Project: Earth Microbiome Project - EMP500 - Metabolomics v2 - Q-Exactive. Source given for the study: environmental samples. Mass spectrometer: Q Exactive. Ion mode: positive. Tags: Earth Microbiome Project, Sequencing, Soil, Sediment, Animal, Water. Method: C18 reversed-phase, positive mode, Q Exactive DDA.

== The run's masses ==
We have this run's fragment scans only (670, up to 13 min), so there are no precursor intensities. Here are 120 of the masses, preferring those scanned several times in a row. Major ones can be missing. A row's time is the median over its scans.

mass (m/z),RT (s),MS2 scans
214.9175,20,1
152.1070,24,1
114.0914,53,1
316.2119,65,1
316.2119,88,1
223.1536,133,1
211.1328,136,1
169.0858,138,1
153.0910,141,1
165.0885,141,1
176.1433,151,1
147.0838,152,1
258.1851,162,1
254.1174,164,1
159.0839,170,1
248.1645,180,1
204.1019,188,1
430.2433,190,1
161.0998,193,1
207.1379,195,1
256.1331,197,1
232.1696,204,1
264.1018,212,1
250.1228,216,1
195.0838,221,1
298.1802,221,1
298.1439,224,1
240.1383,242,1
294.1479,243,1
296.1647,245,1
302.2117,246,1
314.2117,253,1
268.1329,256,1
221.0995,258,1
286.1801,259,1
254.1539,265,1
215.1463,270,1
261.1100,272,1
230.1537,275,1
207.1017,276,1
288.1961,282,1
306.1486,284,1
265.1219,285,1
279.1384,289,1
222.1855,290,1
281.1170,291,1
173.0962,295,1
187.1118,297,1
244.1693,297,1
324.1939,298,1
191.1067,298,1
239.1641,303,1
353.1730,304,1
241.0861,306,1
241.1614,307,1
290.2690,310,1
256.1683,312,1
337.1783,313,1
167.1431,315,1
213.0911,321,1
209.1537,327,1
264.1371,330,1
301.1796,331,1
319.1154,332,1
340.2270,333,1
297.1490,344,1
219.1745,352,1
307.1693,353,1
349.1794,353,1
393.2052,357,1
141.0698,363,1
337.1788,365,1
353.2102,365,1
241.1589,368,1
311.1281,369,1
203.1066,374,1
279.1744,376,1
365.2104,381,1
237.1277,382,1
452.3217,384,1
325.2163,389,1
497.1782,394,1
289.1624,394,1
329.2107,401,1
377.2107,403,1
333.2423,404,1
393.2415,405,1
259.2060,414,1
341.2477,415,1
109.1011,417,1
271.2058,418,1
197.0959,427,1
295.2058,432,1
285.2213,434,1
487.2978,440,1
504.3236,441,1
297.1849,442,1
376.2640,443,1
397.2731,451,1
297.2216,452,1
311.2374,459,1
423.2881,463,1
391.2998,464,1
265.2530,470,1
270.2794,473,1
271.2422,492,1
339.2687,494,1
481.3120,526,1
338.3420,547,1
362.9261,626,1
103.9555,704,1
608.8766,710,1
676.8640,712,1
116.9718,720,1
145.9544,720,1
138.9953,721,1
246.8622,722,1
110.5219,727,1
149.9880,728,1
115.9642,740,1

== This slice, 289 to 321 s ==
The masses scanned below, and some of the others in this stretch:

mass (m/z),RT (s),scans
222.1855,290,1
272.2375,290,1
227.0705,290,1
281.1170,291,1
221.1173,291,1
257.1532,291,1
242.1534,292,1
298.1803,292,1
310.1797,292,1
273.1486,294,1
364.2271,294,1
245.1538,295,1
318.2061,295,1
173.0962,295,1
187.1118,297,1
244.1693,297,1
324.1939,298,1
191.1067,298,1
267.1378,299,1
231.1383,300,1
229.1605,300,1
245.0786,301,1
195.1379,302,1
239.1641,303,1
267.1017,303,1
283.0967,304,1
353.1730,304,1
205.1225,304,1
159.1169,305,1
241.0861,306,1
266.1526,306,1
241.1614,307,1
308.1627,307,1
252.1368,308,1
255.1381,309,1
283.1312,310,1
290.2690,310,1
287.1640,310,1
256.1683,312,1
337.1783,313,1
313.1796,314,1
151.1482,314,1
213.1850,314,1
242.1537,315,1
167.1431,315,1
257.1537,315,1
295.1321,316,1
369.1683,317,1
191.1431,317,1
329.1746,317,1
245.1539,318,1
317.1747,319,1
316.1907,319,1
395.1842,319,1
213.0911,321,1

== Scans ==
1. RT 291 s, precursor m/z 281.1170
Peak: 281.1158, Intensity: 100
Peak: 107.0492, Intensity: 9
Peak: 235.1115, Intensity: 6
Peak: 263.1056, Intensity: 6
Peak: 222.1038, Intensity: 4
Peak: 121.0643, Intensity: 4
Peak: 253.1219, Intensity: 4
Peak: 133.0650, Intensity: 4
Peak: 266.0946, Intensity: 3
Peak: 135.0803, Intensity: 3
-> Ion formula C18H17O3+; adduct and structure open.
Peaks:
  107.0492 C7H7O+
  121.0643 C8H9O+
  133.0650 C9H9O+
  135.0803 C9H11O+
  222.1038 C16H14O+•
  235.1115 C17H15O+
  253.1219 C17H17O2+
  266.0946 C17H14O3+•
  281.1158 C18H17O3+ precursor

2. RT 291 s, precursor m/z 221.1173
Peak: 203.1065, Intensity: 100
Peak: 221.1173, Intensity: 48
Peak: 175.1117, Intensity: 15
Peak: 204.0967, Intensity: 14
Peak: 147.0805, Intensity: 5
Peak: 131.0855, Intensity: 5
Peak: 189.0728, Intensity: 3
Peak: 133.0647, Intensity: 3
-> C13H17O3+; most likely C13H16O3 as [M+H]+. No structure assigned.
Peaks:
  131.0855 C10H11+
  147.0805 C10H11O+
  175.1117 C12H15O+
  203.1065 C13H15O2+
  221.1173 C13H17O3+ precursor

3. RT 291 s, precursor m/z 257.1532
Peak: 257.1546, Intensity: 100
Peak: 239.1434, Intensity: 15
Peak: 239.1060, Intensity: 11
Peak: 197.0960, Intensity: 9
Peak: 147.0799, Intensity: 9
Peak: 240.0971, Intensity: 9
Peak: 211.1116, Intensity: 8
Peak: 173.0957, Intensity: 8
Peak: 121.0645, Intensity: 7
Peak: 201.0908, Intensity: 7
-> Ion formula C17H21O2+; adduct and structure open.
Peaks:
  121.0645 C8H9O+
  147.0799 C10H11O+
  173.0957 C12H13O+
  197.0960 C14H13O+
  201.0908 C13H13O2+
  211.1116 C15H15O+
  239.1434 C17H19O+
  257.1546 C17H21O2+ precursor
Candidates for C17H20O2 [M+H]+, with the chance of each:
  CC1(C)C(=O)C=CC2(C)c3ccc(O)cc3CCC12 (in silico) 0.10
  C#CC1(C)CCC2C(O1)c1ccccc1OC2(C)C 0.05
  something else 0.85

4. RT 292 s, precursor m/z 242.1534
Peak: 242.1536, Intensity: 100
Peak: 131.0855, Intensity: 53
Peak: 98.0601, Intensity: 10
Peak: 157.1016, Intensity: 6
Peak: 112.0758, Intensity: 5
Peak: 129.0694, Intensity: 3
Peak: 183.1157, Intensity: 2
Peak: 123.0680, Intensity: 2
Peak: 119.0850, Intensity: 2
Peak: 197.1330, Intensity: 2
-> Ion formula C16H20NO+; adduct and structure open.
Peaks:
  98.0601 C5H8NO+
  112.0758 C6H10NO+
  129.0694 C10H9+
  131.0855 C10H11+
  157.1016 C12H13+
  242.1536 C16H20NO+ precursor

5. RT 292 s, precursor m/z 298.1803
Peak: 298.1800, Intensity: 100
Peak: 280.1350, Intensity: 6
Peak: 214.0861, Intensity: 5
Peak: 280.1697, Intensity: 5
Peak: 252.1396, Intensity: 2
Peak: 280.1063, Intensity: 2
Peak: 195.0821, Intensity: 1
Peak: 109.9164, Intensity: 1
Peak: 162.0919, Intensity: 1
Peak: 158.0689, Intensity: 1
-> Tentative composition C19H24NO2+.

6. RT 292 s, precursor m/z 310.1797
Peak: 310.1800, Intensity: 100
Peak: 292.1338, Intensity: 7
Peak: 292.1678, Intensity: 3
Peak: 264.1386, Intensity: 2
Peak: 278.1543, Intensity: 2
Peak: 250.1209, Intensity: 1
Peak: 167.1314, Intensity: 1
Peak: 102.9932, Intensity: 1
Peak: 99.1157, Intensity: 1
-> Tentative composition C20H24NO2+. A better scan would help confirm this.

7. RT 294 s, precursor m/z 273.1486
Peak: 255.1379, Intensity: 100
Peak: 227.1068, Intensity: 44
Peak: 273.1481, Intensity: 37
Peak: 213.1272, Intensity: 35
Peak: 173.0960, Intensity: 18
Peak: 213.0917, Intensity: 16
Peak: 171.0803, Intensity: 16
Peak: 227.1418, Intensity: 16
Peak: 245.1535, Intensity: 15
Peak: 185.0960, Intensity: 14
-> Ion formula C17H21O3+; adduct and structure open.
Peaks:
  171.0803 C12H11O+
  173.0960 C12H13O+
  185.0960 C13H13O+
  213.0917 C14H13O2+
  213.1272 C15H17O+
  227.1068 C15H15O2+
  245.1535 C16H21O2+
  255.1379 C17H19O2+
  273.1481 C17H21O3+ precursor

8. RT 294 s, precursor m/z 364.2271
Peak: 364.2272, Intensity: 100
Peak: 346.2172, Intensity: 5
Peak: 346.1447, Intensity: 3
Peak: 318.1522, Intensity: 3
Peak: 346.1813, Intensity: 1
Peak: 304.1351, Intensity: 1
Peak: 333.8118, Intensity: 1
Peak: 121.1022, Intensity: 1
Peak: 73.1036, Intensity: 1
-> Tentative composition C24H30NO2+. Another ion of the same compound would help confirm this.

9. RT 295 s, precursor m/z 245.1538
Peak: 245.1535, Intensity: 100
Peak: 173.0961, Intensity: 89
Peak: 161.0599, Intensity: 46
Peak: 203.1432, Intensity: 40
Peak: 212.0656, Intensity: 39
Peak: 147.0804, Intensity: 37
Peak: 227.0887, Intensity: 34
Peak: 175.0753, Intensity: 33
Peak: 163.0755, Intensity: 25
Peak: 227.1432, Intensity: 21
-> Ion formula C16H21O2+; adduct and structure open.
Peaks:
  147.0804 C10H11O+
  161.0599 C10H9O2+
  163.0755 C10H11O2+
  173.0961 C12H13O+
  175.0753 C11H11O2+
  203.1432 C14H19O+
  227.1432 C16H19O+
  245.1535 C16H21O2+ precursor

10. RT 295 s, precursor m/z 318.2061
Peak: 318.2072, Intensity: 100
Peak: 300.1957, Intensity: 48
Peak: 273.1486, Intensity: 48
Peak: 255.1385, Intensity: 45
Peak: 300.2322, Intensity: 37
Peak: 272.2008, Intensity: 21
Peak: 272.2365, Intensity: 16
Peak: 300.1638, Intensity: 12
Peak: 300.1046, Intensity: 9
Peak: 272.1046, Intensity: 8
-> Ion formula C19H28NO3+; adduct and structure open.
Peaks:
  255.1385 C17H19O2+
  272.2008 C18H26NO+
  273.1486 C17H21O3+
  300.1957 C19H26NO2+
  318.2072 C19H28NO3+ precursor

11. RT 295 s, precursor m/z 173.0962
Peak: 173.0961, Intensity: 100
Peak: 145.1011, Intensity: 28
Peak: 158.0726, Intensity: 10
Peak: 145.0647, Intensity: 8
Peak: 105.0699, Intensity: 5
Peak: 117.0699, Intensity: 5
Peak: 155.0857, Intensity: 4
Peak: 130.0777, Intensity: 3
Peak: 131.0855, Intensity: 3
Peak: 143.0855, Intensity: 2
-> Ion formula C12H13O+; adduct and structure open.
Peaks:
  105.0699 C8H9+
  117.0699 C9H9+
  130.0777 C10H10+•
  131.0855 C10H11+
  143.0855 C11H11+
  145.0647 C10H9O+
  145.1011 C11H13+
  155.0857 C12H11+
  158.0726 C11H10O+•
  173.0961 C12H13O+ precursor

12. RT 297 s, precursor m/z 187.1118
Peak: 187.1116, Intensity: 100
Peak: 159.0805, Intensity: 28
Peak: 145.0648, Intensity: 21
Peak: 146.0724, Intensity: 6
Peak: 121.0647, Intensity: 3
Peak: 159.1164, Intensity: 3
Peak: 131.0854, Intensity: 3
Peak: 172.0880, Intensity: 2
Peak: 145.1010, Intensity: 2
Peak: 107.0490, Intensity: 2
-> Ion formula C13H15O+; adduct and structure open.
Peaks:
  107.0490 C7H7O+
  121.0647 C8H9O+
  131.0854 C10H11+
  145.0648 C10H9O+
  145.1010 C11H13+
  146.0724 C10H10O+•
  159.0805 C11H11O+
  159.1164 C12H15+
  187.1116 C13H15O+ precursor

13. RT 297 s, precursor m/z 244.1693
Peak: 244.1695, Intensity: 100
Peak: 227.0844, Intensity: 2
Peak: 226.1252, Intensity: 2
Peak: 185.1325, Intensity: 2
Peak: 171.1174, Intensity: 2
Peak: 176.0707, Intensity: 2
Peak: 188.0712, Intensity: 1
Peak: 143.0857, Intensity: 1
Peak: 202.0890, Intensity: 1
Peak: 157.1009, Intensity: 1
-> Tentative composition C16H22NO+.

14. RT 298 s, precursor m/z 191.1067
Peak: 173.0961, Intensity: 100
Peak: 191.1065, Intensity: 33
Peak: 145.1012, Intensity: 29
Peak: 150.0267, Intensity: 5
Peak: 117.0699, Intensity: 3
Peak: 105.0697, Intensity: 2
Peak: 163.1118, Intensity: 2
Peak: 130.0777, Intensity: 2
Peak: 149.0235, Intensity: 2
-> C12H15O2+; most likely C12H14O2 as [M+H]+. No structure assigned.
Peaks:
  145.1012 C11H13+
  173.0961 C12H13O+
  191.1065 C12H15O2+ precursor

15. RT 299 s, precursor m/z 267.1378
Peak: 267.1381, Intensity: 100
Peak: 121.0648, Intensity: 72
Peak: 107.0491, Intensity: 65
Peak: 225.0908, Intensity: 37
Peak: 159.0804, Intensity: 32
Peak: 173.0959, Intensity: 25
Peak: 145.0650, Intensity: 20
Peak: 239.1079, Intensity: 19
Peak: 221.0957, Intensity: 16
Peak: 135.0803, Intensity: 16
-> Ion formula C18H19O2+; adduct and structure open.
Peaks:
  107.0491 C7H7O+
  121.0648 C8H9O+
  135.0803 C9H11O+
  145.0650 C10H9O+
  159.0804 C11H11O+
  173.0959 C12H13O+
  221.0957 C16H13O+
  225.0908 C15H13O2+
  267.1381 C18H19O2+ precursor

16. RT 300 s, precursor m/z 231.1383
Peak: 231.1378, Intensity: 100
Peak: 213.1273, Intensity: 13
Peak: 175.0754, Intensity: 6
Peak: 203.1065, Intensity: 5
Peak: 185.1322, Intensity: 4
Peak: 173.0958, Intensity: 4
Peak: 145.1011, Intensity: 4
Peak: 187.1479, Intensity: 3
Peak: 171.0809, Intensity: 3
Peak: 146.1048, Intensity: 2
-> Ion formula C15H19O2+; adduct and structure open.
Peaks:
  145.1011 C11H13+
  171.0809 C12H11O+
  173.0958 C12H13O+
  175.0754 C11H11O2+
  185.1322 C14H17+
  187.1479 C14H19+
  203.1065 C13H15O2+
  213.1273 C15H17O+
  231.1378 C15H19O2+ precursor

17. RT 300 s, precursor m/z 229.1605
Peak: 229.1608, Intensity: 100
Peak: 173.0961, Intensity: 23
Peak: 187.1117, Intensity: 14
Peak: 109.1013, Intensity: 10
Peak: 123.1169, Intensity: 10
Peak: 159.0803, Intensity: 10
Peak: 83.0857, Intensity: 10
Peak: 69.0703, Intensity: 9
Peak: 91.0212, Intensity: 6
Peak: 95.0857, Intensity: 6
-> Small ions: 123.1169 C9H15+, 109.1013 C8H13+, 95.0857 C7H11+, 83.0857 C6H11+, 69.0703 C5H9+.

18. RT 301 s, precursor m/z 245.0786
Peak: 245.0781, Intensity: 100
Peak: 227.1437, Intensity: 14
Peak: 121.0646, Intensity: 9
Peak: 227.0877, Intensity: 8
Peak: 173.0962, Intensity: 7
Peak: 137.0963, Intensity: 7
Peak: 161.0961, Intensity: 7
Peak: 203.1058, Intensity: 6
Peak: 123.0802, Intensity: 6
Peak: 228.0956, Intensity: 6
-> Ion formula C12H14NaO4+; adduct and structure open. Another ion of the same compound would help confirm this.
Peaks:
  121.0646 C8H9O+
  123.0802 C8H11O+
  137.0963 C9H13O+
  161.0961 C11H13O+
  245.0781 C12H14NaO4+ precursor

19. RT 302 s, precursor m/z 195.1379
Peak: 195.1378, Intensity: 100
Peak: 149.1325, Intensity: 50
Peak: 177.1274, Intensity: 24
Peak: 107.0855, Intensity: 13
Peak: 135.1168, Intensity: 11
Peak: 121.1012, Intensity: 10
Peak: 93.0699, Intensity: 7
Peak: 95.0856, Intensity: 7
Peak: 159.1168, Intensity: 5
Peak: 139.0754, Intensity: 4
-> Ion formula C12H19O2+; adduct and structure open.
Peaks:
  93.0699 C7H9+
  95.0856 C7H11+
  107.0855 C8H11+
  121.1012 C9H13+
  135.1168 C10H15+
  139.0754 C8H11O2+
  149.1325 C11H17+
  159.1168 C12H15+
  177.1274 C12H17O+
  195.1378 C12H19O2+ precursor

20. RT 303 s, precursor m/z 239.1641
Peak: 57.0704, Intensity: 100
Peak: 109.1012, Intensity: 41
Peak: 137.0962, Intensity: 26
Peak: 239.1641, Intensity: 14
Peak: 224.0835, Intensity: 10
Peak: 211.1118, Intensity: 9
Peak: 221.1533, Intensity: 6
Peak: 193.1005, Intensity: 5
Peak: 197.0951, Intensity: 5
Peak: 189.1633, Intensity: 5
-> Ion formula C14H23O3+; adduct and structure open.
Peaks:
  57.0704 C4H9+
  109.1012 C8H13+
  137.0962 C9H13O+
  221.1533 C14H21O2+
  239.1641 C14H23O3+ precursor

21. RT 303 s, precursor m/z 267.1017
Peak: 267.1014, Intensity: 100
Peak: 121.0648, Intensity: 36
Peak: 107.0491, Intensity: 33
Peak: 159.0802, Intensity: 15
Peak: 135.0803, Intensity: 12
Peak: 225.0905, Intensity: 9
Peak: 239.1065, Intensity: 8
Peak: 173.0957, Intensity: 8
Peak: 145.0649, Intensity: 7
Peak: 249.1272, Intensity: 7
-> Ion formula C17H15O3+; adduct and structure open.
Peaks:
  107.0491 C7H7O+
  121.0648 C8H9O+
  135.0803 C9H11O+
  145.0649 C10H9O+
  159.0802 C11H11O+
  225.0905 C15H13O2+
  239.1065 C16H15O2+
  267.1014 C17H15O3+ precursor

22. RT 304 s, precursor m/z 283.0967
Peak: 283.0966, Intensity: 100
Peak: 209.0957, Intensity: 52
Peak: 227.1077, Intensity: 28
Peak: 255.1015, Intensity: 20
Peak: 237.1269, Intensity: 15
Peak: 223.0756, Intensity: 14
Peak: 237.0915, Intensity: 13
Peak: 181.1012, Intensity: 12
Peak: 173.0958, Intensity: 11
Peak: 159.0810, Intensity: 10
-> Ion formula C17H15O4+; adduct and structure open.
Peaks:
  159.0810 C11H11O+
  181.1012 C14H13+
  209.0957 C15H13O+
  223.0756 C15H11O2+
  227.1077 C15H15O2+
  237.0915 C16H13O2+
  255.1015 C16H15O3+
  283.0966 C17H15O4+ precursor
Candidates, with the chance of each:
  COc1ccc(-c2c(C)c3ccc(O)cc3oc2=O)cc1 as [M+H]+ 0.12
  CC1(C)C2=CC3CC2(C2OC1C=CC2=O)C1C(=O)OC(=O)C31 as [M+H-H2O]+ 0.03
  something else 0.85

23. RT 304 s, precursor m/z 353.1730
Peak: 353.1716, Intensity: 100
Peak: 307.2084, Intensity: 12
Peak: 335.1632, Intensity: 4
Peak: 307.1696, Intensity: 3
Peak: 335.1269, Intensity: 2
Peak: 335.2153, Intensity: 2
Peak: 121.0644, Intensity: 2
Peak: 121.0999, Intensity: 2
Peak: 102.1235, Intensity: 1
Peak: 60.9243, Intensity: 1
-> Mass differences fit H2O to 335.1632. Small ions: 121.0644 C8H9O+.

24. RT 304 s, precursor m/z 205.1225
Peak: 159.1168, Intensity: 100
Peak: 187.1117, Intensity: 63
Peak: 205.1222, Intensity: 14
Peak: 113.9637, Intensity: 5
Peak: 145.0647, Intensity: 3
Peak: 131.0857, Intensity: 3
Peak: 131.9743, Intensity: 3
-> C13H17O2+; most likely C13H16O2 as [M+H]+. No structure assigned.
Peaks:
  159.1168 C12H15+
  187.1117 C13H15O+
  205.1222 C13H17O2+ precursor
Candidates for C13H16O2 [M+H]+, with the chance of each:
  4a-methyl-4,5,6,7,9,9a-hexahydrobenzo[f][1]benzofuran-2-one, CC12CCCC=C1CC1OC(=O)C=C1C2 0.10
  4-methyl-7-propan-2-yl-4a,8a-dihydrochromen-2-one, CC1=CC(=O)OC2C=C(C(C)C)C=CC12 0.09
  something else 0.81

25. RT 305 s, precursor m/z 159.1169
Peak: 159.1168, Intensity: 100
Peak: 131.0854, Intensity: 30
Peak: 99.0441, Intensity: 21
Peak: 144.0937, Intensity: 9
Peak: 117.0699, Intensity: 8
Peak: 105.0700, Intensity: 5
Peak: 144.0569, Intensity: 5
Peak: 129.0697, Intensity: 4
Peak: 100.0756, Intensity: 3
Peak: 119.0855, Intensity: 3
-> Ion formula C12H15+; adduct and structure open. A better scan would help confirm this.
Peaks:
  105.0700 C8H9+
  117.0699 C9H9+
  119.0855 C9H11+
  129.0697 C10H9+
  131.0854 C10H11+
  144.0937 C11H12+•
  159.1168 C12H15+ precursor

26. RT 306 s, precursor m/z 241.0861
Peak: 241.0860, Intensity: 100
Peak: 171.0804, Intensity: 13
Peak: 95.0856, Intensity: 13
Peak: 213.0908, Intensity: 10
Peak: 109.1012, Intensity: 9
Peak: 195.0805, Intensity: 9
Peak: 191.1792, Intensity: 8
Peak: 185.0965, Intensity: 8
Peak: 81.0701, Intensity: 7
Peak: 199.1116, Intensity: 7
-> Ion formula C15H13O3+; adduct and structure open.

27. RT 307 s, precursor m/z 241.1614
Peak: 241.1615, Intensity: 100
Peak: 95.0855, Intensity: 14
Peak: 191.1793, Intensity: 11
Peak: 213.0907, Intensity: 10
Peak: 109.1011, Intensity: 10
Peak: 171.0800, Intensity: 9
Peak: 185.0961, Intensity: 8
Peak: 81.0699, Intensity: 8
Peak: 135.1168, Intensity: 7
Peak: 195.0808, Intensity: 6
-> Tentative composition C14H25OS+. A better scan would help confirm this.

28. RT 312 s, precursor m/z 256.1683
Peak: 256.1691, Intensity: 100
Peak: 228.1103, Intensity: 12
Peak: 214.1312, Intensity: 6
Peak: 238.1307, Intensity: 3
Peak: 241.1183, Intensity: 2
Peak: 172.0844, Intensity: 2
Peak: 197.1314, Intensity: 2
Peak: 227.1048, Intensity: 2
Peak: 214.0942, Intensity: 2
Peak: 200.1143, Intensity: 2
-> Unassigned.

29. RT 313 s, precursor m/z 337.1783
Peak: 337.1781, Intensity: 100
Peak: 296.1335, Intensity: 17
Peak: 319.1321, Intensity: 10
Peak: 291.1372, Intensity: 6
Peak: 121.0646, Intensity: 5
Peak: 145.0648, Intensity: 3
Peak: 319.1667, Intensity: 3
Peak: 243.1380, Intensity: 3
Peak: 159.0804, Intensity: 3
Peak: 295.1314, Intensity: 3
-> Mass differences fit H2O to 319.1667, C3H6 to 295.1314, C2H6O to 291.1372. Small ions: 121.0646 C8H9O+.

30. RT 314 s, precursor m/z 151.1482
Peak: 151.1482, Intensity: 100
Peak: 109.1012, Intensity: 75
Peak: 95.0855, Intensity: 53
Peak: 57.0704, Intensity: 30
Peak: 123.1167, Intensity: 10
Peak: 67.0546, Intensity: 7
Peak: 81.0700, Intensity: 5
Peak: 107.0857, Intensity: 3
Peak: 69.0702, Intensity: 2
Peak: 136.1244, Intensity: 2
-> Ion formula C11H19+; adduct and structure open.
Peaks:
  57.0704 C4H9+
  67.0546 C5H7+
  81.0700 C6H9+
  95.0855 C7H11+
  109.1012 C8H13+
  123.1167 C9H15+
  151.1482 C11H19+ precursor

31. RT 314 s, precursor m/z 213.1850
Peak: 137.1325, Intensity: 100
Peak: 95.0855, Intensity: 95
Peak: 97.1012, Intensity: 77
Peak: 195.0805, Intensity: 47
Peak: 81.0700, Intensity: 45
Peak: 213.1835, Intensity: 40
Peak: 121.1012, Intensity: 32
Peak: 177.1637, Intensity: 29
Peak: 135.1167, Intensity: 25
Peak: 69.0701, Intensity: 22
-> C13H25O2+; most likely C13H24O2 as [M+H]+. No structure assigned.
Peaks:
  69.0701 C5H9+
  81.0700 C6H9+
  95.0855 C7H11+
  97.1012 C7H13+
  135.1167 C10H15+
  137.1325 C10H17+
  177.1637 C13H21+
  213.1835 C13H25O2+ precursor

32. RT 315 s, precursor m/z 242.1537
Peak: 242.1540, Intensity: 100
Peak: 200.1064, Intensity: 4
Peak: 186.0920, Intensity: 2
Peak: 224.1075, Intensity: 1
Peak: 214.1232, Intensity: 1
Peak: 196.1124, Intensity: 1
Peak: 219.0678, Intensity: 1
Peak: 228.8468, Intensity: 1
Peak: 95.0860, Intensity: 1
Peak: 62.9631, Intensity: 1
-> Ion formula C16H20NO+; adduct and structure open.
Peaks:
  95.0860 C7H11+
  186.0920 C12H12NO+
  196.1124 C14H14N+
  200.1064 C13H14NO+
  214.1232 C14H16NO+
  242.1540 C16H20NO+ precursor

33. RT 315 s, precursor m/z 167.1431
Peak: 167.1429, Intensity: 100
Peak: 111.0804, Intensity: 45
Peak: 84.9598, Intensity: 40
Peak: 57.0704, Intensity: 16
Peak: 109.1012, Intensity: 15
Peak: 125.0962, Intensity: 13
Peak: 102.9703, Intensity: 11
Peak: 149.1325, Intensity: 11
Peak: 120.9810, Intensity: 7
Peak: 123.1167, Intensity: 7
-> C11H19O+; most likely C11H18O as [M+H]+. No structure assigned.
Peaks:
  57.0704 C4H9+
  109.1012 C8H13+
  111.0804 C7H11O+
  123.1167 C9H15+
  125.0962 C8H13O+
  149.1325 C11H17+
  167.1429 C11H19O+ precursor

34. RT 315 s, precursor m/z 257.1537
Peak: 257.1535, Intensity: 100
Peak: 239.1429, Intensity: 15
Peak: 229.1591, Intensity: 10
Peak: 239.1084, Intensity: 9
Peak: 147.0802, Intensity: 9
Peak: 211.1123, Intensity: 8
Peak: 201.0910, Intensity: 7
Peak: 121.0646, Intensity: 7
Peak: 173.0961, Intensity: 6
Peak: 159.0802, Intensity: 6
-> Ion formula C17H21O2+; adduct and structure open.
Peaks:
  121.0646 C8H9O+
  147.0802 C10H11O+
  159.0802 C11H11O+
  173.0961 C12H13O+
  201.0910 C13H13O2+
  211.1123 C15H15O+
  229.1591 C16H21O+
  239.1429 C17H19O+
  257.1535 C17H21O2+ precursor
Candidates for C17H20O2 [M+H]+, with the chance of each:
  8,8,10a-trimethyl-6,7,9,10-tetrahydrophenanthrene-3,5-dione, CC1(C)CCC(=O)C2=C1CCC1(C)C=CC(=O)C=C21 0.15
  C=C(C)C1CC(=O)C(C)=C(c2ccccc2OC)C1 0.03
  CC1(C)C(=O)C=CC2(C)c3ccc(O)cc3CCC12 (in silico) 0.03
  something else 0.79

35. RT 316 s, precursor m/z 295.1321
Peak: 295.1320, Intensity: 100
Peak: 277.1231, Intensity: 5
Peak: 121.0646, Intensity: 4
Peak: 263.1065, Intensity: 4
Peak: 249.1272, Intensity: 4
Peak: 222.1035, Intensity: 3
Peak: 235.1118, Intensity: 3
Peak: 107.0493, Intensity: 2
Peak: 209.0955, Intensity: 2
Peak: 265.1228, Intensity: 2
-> Tentative composition C19H19O3+.
Peaks:
  107.0493 C7H7O+
  121.0646 C8H9O+
  209.0955 C15H13O+
  222.1035 C16H14O+•
  235.1118 C17H15O+
  249.1272 C18H17O+
  263.1065 C18H15O2+
  265.1228 C18H17O2+
  277.1231 C19H17O2+
  295.1320 C19H19O3+ precursor

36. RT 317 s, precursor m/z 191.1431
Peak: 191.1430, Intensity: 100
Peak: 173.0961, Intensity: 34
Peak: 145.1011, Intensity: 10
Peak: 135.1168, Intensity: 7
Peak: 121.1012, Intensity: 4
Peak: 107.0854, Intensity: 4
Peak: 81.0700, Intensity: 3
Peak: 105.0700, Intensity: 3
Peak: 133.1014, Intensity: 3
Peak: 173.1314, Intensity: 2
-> Ion formula C13H19O+; adduct and structure open.

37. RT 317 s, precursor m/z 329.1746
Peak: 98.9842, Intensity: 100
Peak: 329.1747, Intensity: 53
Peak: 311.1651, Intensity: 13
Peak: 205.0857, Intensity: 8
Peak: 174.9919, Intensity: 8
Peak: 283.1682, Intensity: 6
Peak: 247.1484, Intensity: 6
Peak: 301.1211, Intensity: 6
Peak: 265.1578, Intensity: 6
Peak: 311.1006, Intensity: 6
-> Ion formula C20H25O4+; adduct and structure open. A better scan would help confirm this.

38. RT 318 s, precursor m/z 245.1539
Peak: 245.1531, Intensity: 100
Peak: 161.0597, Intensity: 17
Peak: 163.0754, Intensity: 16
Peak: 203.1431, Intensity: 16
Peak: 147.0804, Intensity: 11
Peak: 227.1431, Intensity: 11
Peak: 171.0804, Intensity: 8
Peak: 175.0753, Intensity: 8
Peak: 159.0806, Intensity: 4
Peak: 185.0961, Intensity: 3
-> Ion formula C16H21O2+; adduct and structure open.
Peaks:
  147.0804 C10H11O+
  159.0806 C11H11O+
  161.0597 C10H9O2+
  163.0754 C10H11O2+
  171.0804 C12H11O+
  175.0753 C11H11O2+
  185.0961 C13H13O+
  203.1431 C14H19O+
  227.1431 C16H19O+
  245.1531 C16H21O2+ precursor

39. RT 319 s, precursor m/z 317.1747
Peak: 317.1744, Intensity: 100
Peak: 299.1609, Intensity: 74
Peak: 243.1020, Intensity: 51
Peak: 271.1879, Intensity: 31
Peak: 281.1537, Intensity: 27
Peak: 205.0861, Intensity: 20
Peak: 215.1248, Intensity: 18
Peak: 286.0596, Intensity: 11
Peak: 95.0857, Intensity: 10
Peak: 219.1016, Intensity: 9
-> C19H25O4+; most likely C19H24O4 as [M+H]+. No structure assigned.

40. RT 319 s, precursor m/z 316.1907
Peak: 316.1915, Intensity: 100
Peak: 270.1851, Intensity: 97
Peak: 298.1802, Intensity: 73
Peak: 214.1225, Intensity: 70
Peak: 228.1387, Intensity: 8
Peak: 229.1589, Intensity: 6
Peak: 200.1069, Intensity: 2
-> C19H26NO3+; most likely C19H25NO3 as [M+H]+. No structure assigned.
Peaks:
  214.1225 C14H16NO+
  228.1387 C15H18NO+
  229.1589 C16H21O+
  270.1851 C18H24NO+
  298.1802 C19H24NO2+
  316.1915 C19H26NO3+ precursor

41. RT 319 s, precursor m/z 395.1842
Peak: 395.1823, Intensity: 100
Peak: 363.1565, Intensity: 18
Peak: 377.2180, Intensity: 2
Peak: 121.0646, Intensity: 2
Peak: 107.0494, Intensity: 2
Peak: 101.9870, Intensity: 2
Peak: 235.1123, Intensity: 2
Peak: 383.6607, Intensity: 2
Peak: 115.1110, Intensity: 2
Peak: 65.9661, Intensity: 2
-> Small ions: 121.0646 C8H9O+, 107.0494 C7H7O+.

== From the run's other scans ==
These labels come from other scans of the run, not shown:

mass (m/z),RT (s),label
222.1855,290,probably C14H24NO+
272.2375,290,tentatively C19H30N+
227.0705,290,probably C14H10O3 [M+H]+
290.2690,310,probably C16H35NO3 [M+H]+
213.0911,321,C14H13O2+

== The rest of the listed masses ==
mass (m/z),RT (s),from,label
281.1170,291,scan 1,C18H17O3+
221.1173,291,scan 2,probably C13H16O3 [M+H]+
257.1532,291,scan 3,C17H21O2+
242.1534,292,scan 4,C16H20NO+
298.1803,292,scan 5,tentatively C19H24NO2+
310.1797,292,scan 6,tentatively C20H24NO2+
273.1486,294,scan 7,C17H21O3+
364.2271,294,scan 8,tentatively C24H30NO2+
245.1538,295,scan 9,C16H21O2+
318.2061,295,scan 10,C19H28NO3+
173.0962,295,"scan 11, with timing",probably [M+H-H2O]+ of the molecule that gives 191.1067 (C12H14O2)
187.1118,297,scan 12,C13H15O+
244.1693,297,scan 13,tentatively C16H22NO+
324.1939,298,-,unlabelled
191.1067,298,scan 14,probably C12H14O2 [M+H]+
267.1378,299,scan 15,C18H19O2+
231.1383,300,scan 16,C15H19O2+
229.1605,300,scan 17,unlabelled
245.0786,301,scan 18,probably C12H14NaO4+
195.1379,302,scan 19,C12H19O2+
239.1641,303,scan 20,C14H23O3+
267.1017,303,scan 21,C17H15O3+
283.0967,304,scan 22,C17H15O4+
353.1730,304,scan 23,unlabelled
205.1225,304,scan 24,probably C13H16O2 [M+H]+
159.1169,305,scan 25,probably C12H15+
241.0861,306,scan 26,probably C15H13O3+
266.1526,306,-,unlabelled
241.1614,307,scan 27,tentatively C14H25OS+
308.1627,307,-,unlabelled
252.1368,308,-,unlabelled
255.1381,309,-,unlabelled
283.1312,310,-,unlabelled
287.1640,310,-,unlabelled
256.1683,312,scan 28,unlabelled
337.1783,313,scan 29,unlabelled
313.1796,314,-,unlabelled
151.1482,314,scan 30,C11H19+
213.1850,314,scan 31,probably C13H24O2 [M+H]+
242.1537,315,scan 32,C16H20NO+
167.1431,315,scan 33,probably C11H18O [M+H]+
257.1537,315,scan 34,C17H21O2+
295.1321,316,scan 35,tentatively C19H19O3+
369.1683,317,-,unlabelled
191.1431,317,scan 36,probably C13H19O+
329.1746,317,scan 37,probably C20H25O4+
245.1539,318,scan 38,C16H21O2+
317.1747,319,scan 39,probably C19H24O4 [M+H]+
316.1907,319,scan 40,probably C19H25NO3 [M+H]+
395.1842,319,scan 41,unlabelled

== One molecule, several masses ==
- At 298 s, 2 masses probably come from one molecule, C12H14O2: 191.1067 [M+H]+ and 173.0962 [M+H-H2O]+.